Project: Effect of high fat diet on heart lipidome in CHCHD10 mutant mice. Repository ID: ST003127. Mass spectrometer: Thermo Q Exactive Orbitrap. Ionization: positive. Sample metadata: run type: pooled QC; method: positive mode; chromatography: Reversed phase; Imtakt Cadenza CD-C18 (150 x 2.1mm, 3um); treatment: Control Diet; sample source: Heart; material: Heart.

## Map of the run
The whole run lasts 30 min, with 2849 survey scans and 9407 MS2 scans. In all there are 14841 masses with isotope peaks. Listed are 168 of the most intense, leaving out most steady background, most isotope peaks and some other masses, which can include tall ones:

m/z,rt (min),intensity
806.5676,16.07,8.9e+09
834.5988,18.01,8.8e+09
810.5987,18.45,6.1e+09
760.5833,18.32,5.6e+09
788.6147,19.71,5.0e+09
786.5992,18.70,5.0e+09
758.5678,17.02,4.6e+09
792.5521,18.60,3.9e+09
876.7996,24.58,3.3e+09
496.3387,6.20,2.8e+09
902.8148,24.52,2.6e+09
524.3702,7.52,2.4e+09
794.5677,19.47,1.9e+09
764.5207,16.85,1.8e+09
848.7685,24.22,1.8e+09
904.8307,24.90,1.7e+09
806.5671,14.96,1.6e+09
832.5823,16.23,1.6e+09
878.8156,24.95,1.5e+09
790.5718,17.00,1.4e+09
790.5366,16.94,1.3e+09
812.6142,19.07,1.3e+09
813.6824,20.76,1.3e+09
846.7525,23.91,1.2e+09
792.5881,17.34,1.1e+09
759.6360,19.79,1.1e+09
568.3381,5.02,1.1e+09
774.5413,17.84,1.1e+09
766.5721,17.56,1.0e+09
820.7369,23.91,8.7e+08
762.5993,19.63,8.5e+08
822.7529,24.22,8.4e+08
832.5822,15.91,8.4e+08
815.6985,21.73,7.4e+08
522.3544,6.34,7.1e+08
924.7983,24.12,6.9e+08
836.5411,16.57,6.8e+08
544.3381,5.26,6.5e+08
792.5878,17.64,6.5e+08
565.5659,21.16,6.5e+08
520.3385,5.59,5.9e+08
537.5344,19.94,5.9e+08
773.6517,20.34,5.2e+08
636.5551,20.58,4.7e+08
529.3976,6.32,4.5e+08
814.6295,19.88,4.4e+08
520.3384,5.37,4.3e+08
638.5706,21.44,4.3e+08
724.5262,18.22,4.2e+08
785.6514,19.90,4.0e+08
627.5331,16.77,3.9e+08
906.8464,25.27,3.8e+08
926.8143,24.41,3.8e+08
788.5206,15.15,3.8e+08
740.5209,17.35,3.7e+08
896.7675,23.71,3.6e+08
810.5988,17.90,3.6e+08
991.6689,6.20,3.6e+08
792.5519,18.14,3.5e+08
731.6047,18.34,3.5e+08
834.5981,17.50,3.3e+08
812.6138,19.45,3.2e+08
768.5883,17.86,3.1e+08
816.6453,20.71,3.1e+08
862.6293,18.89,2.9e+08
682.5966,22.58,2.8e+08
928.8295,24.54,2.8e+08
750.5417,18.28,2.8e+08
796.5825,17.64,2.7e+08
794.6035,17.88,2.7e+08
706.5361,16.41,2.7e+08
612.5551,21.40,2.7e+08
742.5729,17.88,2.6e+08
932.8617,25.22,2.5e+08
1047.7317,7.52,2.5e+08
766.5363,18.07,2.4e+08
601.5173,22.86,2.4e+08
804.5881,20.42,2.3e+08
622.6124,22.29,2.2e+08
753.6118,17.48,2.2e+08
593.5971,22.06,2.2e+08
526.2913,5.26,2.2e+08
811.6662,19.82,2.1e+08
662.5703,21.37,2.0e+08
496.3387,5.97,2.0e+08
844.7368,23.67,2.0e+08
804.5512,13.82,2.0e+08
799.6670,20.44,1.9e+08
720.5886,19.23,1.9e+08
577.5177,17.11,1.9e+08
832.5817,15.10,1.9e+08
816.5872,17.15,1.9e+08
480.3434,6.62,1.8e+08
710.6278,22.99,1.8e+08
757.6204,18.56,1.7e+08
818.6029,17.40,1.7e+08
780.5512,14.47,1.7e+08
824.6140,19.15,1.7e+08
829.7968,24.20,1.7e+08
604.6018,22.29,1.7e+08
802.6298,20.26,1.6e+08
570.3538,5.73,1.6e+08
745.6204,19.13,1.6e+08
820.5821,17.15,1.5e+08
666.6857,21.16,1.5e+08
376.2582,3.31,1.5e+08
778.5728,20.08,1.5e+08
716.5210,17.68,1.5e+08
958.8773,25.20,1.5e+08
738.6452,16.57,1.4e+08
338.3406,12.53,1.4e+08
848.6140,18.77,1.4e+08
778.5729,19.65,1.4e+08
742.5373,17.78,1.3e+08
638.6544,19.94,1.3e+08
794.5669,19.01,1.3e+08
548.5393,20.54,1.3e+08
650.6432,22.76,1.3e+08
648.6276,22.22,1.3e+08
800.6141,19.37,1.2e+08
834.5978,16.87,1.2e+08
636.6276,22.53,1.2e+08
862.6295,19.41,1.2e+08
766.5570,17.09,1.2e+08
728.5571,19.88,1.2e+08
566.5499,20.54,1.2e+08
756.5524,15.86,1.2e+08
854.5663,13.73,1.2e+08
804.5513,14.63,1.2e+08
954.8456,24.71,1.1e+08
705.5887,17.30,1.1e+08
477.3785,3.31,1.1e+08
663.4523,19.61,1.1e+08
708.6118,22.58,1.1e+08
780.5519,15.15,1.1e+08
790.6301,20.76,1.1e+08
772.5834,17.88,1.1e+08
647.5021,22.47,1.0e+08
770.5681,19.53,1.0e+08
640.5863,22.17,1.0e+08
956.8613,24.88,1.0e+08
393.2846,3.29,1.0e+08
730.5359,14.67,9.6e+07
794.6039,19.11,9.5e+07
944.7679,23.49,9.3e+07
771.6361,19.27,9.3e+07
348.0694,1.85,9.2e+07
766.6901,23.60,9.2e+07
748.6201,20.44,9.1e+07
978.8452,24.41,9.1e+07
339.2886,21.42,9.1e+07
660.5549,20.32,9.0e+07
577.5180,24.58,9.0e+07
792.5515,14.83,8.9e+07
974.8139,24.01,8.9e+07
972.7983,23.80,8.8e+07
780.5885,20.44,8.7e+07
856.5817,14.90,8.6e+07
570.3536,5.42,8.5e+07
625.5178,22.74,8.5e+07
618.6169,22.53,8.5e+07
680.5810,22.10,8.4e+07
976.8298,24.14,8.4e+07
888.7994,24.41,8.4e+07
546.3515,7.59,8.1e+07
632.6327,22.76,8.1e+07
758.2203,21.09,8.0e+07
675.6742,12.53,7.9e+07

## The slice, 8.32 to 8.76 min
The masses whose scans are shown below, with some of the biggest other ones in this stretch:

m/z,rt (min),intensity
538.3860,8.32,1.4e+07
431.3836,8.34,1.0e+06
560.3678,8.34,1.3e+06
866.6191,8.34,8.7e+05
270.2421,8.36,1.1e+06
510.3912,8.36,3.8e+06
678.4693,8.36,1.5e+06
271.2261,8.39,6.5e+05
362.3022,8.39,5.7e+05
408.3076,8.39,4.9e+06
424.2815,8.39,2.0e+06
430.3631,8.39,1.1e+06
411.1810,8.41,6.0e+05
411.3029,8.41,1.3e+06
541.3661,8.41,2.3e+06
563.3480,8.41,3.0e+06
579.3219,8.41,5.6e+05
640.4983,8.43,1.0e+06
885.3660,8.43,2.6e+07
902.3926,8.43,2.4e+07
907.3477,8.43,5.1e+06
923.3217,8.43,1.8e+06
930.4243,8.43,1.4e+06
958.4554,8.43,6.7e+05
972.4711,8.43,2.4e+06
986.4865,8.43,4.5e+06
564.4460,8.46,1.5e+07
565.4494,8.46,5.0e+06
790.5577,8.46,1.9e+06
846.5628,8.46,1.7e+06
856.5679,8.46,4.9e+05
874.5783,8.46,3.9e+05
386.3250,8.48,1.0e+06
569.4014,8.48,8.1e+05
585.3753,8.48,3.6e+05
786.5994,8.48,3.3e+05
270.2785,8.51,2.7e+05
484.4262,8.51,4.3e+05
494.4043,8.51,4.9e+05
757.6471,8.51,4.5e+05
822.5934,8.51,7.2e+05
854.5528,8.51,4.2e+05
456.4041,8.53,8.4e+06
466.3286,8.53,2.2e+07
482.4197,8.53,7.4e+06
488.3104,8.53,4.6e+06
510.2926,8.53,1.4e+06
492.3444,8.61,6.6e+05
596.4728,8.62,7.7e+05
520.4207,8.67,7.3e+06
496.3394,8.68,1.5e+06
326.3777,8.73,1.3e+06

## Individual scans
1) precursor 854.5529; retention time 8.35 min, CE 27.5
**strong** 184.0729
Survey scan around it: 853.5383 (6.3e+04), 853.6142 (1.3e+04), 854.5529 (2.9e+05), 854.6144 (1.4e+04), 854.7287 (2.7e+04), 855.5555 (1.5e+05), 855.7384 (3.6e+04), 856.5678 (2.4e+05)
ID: [M+H]+ of C46H80NO11P; a weak lead is PC(18:4(6Z,9Z,12Z,15Z)/PGF1alpha), CCC=CCC=CCC=CCC=CCCCCC(=O)OCC(COP(=O)([O-])OCC[N+](C)(C)C)OC(=O)CCCCCCC1C(O)CC(O)C1C=CC(O)CCCCC or something close to it.
Possible structures for C46H80NO11P [M+H]+ (probability):
PC(18:4(6Z,9Z,12Z,15Z)/PGF1alpha), CCC=CCC=CCC=CCC=CCCCCC(=O)OCC(COP(=O)([O-])OCC[N+](C)(C)C)OC(=O)CCCCCCC1C(O)CC(O)C1C=CC(O)CCCCC: 0.10
CCC=CCC(O)C=CC1C2CC(OO2)C1CC=CCCCC(=O)OC(COC(=O)CCCCCCCC=CCCCCCCCC)COP(=O)([O-])OCC[N+](C)(C)C: 0.04
something else: 0.86

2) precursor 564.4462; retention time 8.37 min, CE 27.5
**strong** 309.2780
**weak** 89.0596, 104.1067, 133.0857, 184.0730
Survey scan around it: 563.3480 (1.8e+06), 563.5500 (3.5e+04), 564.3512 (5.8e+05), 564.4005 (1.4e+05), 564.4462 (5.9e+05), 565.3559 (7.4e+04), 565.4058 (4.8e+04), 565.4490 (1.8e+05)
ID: Likely CCCCCCCCC=CCCCCCCCC(=O)OCCOCCOCCOCCOCCOCCO or a close isomer (C30H58O8, [M+NH4]+). Class: Fatty Acyls. The spectrum may be mixed.
Peak assignments:
309.2780 C20H37O2+

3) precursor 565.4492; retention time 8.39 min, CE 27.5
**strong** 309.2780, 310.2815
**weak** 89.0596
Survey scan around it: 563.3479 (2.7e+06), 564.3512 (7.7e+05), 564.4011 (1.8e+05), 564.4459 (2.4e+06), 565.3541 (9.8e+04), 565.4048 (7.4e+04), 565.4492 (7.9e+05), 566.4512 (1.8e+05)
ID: Ion formula C30H62NO8+; adduct and structure open. The selected precursor is its M+1 isotope peak.

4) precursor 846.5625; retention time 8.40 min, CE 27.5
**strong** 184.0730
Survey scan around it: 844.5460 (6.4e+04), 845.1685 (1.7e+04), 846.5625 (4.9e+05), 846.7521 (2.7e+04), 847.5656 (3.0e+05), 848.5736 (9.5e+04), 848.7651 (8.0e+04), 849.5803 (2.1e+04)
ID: Likely the lipid PC 40:8;O (C48H80NO9P, [M+H]+).

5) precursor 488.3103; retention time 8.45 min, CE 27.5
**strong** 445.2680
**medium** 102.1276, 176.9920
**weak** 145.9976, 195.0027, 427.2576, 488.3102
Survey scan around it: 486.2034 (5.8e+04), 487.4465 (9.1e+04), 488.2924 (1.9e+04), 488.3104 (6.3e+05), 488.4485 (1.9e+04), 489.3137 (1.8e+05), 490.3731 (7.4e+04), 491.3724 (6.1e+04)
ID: Likely the lipid LPE O-18:1 (C23H48NO6P, [M+Na]+).
Peak assignments:
488.3102 C23H48NNaO6P+ precursor
445.2680 C21H43NaO6P+ loss of C2H5N
427.2576 C21H41NaO5P+ loss of C2H7NO
195.0027 C3H9NaO6P+
176.9920 C3H7NaO5P+
145.9976 C2H6NNaO3P+
102.1276 C6H16N+

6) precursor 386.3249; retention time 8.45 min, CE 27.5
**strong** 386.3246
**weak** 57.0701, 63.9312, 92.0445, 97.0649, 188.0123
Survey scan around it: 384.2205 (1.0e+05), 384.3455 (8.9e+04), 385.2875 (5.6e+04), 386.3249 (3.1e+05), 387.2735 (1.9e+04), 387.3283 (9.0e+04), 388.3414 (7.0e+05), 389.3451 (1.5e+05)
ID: Best ion formula, uncertain: C22H44NO4+.

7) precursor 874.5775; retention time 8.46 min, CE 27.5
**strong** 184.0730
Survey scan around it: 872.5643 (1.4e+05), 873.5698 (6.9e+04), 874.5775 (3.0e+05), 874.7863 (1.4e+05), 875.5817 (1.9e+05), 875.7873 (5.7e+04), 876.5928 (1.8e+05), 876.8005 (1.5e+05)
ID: Likely formula C46H84NO12P ([M+H]+, ion C46H85NO12P+).

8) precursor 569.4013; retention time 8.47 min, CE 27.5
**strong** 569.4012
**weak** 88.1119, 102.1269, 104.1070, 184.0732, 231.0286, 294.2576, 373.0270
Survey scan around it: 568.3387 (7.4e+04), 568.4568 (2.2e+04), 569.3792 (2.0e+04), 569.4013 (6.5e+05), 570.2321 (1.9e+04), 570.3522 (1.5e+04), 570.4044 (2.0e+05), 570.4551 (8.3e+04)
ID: Elutes with scan 2, and the two masses fit one molecule, C30H58O8, as [M+NH4]+ there and [M+Na]+ here. Going by this scan only: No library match. No formula scored well. Low-mass fragments fit 104.1070 C5H14NO+, 88.1119 C5H14N+.

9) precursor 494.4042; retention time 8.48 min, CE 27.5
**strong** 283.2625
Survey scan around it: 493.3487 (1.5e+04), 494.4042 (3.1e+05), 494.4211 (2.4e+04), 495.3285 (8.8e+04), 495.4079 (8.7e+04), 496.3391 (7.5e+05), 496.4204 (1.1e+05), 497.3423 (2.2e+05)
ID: Ion formula C26H56NO7+; adduct and structure open. A better scan would help confirm this. Some main peaks are unassigned, so the spectrum may be mixed.

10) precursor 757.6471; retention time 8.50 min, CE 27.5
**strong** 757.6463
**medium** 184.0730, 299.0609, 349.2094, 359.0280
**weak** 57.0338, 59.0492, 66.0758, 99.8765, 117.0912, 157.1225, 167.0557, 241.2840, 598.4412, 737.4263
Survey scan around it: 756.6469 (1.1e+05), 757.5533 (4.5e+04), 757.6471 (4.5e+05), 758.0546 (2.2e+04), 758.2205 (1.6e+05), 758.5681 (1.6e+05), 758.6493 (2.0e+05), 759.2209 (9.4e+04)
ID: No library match. No formula scored well. Low-mass fragments fit 157.1225 C9H17O2+, 117.0912 C6H13O2+, 59.0492 C3H7O+, 57.0338 C3H5O+.

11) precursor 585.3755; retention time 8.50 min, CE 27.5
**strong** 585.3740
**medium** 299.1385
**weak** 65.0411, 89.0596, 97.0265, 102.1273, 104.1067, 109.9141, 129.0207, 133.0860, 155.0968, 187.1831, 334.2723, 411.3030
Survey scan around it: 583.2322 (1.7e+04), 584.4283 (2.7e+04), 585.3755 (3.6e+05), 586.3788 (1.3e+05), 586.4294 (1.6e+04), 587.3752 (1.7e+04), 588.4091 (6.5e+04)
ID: Appears at about the same time as scan 2, and together they fit one molecule, C30H58O8, as [M+NH4]+ there and [M+K]+ here. The ion is then C30H58KO8+.

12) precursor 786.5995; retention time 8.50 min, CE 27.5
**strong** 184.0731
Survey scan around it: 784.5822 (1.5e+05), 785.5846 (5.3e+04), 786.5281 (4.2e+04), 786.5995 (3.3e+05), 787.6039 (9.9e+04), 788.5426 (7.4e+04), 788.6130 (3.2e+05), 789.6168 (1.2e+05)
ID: [M+H]+ of PC 36:2, C44H84NO8P (rule-based lipid annotation).

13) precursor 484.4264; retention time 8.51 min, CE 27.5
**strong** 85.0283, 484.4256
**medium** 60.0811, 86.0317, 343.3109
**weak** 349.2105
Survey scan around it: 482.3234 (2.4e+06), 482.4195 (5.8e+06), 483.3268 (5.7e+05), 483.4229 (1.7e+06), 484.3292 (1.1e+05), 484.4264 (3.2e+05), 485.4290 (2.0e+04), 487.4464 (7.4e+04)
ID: Best ion formula, uncertain: C29H56NO4+. The selected precursor is its M+2 isotope peak.

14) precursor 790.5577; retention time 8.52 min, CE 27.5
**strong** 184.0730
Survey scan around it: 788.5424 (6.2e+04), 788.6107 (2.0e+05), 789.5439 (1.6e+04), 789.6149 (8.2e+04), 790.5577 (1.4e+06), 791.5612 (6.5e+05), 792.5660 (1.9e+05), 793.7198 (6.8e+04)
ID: Ion formula C42H81NO10P+; adduct and structure open. Class: Glycerophospholipids.

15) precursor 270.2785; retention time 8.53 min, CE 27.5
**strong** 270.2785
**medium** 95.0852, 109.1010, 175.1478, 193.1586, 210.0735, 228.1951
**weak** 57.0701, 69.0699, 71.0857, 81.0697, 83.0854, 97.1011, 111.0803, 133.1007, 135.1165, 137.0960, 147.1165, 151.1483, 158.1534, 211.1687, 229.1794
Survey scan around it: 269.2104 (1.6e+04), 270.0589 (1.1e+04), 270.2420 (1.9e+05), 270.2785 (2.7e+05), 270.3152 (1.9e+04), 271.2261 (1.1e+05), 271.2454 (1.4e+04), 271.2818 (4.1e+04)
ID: Best ion formula, uncertain: C17H36NO+. This spectrum alone may not be enough to confirm it.

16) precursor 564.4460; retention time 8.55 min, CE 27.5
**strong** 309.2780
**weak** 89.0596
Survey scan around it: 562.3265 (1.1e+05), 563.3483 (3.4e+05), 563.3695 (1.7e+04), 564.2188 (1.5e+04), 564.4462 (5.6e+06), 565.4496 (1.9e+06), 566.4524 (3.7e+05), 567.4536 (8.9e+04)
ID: Likely CCCCCCCCC=CCCCCCCCC(=O)OCCOCCOCCOCCOCCOCCO or a close isomer (C30H58O8, [M+NH4]+).
Peak assignments:
309.2780 C20H37O2+

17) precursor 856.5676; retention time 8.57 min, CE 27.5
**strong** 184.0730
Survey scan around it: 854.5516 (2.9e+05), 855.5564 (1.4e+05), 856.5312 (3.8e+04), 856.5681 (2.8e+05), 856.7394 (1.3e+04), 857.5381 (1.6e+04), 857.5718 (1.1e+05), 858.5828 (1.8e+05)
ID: Best ion formula, uncertain: C46H83NO11P+.

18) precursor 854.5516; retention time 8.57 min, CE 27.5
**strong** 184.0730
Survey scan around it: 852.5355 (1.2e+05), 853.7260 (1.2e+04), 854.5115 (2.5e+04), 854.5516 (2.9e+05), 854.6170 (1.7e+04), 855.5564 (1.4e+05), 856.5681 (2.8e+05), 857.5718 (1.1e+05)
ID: Best ion formula, uncertain: C46H81NO11P+.

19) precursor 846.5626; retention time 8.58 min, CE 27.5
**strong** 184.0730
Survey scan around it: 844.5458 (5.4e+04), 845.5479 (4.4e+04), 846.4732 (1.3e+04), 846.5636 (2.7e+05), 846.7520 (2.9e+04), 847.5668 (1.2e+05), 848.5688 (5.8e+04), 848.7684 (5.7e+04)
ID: [M+H-H2O]+ of C48H82NO10P; a weak lead is CCCCCc1oc(CCCCCCCCC(=O)OC(COC(=O)CCCC=CCC=CCC=CCC=CC(O)CCCC)COP(=O)([O-])OCC[N+](C)(C)C)c(C)c1C or something close to it. Class: Glycerophospholipids.

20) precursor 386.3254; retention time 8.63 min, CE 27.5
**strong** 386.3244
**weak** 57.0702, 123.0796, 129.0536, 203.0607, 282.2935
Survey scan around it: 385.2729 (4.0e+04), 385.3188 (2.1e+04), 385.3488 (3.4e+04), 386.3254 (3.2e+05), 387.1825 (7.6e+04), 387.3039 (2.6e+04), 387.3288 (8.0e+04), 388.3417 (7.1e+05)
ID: Ion formula C22H44NO4+; adduct and structure open.
Peak assignments:
386.3244 C22H44NO4+ precursor
129.0536 C6H9O3+
123.0796 C8H11O+
57.0702 C4H9+
Possible structures for C22H40O4 [M+NH4]+ (probability):
Octadecyl fumarate, CCCCCCCCCCCCCCCCCCOC(=O)C=CC(=O)O: 0.26
6-O-cyclobutyl 1-O-dodecyl hexanedioate, CCCCCCCCCCCCOC(=O)CCCCC(=O)OC1CCC1: 0.03
something else: 0.71

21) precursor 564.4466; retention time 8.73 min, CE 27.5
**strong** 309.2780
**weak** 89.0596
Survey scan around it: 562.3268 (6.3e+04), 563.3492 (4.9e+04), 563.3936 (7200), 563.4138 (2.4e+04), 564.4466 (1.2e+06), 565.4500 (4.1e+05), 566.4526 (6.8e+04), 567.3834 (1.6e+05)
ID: Likely CCCCCCCCC=CCCCCCCCC(=O)OCCOCCOCCOCCOCCOCCO or a close isomer (C30H58O8, [M+NH4]+). Class: Fatty Acyls.
Peak assignments:
309.2780 C20H37O2+

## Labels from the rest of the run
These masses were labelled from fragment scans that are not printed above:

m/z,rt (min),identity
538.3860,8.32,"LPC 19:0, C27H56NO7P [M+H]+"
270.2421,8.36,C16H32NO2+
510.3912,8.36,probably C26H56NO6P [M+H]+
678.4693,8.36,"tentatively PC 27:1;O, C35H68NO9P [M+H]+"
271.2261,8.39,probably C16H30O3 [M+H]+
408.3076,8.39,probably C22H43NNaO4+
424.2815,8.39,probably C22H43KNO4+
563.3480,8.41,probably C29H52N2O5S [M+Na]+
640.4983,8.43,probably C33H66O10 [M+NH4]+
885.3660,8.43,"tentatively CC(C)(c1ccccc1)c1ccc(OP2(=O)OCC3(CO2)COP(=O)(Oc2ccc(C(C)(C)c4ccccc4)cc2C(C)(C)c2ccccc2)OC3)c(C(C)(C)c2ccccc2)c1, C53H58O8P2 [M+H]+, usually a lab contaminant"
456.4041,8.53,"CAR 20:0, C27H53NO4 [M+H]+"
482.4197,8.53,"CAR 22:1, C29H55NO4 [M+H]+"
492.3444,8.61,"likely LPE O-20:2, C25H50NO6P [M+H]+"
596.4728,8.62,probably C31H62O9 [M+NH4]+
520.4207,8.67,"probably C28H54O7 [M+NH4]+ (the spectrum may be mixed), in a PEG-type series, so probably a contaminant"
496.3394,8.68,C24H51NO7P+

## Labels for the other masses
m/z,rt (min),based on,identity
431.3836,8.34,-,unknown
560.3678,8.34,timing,probably [M+Na]+ of the molecule that gives 538.3860 (LPC 19:0)
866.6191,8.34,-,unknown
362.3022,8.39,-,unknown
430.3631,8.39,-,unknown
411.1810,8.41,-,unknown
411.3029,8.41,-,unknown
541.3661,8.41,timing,probably [M+H]+ of the molecule that gives 563.3480 (C29H52N2O5S)
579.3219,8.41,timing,probably [M+K]+ of the molecule that gives 563.3480 (C29H52N2O5S)
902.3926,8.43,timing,"probably [M+NH4]+ of the molecule that gives 885.3660 (C53H58O8P2), usually a lab contaminant"
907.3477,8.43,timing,"probably [M+Na]+ of the molecule that gives 885.3660 (C53H58O8P2), usually a lab contaminant"
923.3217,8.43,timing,"probably [M+K]+ of the molecule that gives 885.3660 (C53H58O8P2), usually a lab contaminant"
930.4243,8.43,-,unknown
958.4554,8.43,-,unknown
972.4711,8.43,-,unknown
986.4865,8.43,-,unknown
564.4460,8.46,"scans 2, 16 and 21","likely CCCCCCCCC=CCCCCCCCC(=O)OCCOCCOCCOCCOCCOCCO or an isomer, C30H58O8 [M+NH4]+ (the spectrum may be mixed), usually a lab contaminant"
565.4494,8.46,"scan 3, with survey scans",probably an isotope peak of 564.4460
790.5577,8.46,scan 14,C42H81NO10P+
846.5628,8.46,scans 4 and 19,"likely PC 40:8;O, C48H80NO9P [M+H]+"
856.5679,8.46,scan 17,tentatively C46H83NO11P+
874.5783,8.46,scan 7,probably C46H84NO12P [M+H]+
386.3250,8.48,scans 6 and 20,tentatively C22H44NO4+
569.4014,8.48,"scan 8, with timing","probably [M+Na]+ of the molecule that gives 564.4460 (likely CCCCCCCCC=CCCCCCCCC(=O)OCCOCCOCCOCCOCCOCCO or an isomer), usually a lab contaminant"
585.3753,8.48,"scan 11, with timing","probably [M+K]+ of the molecule that gives 564.4460 (likely CCCCCCCCC=CCCCCCCCC(=O)OCCOCCOCCOCCOCCOCCO or an isomer), usually a lab contaminant"
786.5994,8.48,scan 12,"PC 36:2, C44H84NO8P [M+H]+"
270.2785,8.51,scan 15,tentatively C17H36NO+
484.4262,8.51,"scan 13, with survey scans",probably an isotope peak of 482.4197
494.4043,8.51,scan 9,probably C26H56NO7+ (the spectrum may be mixed)
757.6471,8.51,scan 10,unknown
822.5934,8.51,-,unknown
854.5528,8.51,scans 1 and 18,"tentatively PC(18:4(6Z,9Z,12Z,15Z)/PGF1alpha) or an isomer, C46H80NO11P [M+H]+"
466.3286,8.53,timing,probably [M+H]+ of the molecule that gives 488.3104 (likely LPE O-18:1)
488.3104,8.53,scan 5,"likely LPE O-18:1, C23H48NO6P [M+Na]+"
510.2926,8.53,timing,probably [M+2Na-H]+ of the molecule that gives 488.3104 (likely LPE O-18:1)
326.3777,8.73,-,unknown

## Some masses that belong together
- At 8.32 min, 2 masses probably come from one molecule, LPC 19:0 (C27H56NO7P): 538.3860 [M+H]+ and 560.3678 [M+Na]+.
- At 8.41 min, 3 masses probably come from one molecule, C29H52N2O5S: 563.3480 [M+Na]+, 541.3661 [M+H]+ and 579.3219 [M+K]+.
- At 8.43 min, 4 masses probably come from one molecule, tentatively CC(C)(c1ccccc1)c1ccc(OP2(=O)OCC3(CO2)COP(=O)(Oc2ccc(C(C)(C)c4ccccc4)cc2C(C)(C)c2ccccc2)OC3)c(C(C)(C)c2ccccc2)c1 (C53H58O8P2), usually a lab contaminant: 885.3660 [M+H]+, 907.3477 [M+Na]+, 902.3926 [M+NH4]+ and 923.3217 [M+K]+.
- At 8.46 min, 3 masses probably come from one molecule, likely CCCCCCCCC=CCCCCCCCC(=O)OCCOCCOCCOCCOCCOCCO or an isomer (C30H58O8), usually a lab contaminant: 564.4460 [M+NH4]+, 569.4014 [M+Na]+ and 585.3753 [M+K]+.
- At 8.53 min, 3 masses probably come from one molecule, likely LPE O-18:1 (C23H48NO6P): 488.3104 [M+Na]+, 466.3286 [M+H]+ and 510.2926 [M+2Na-H]+.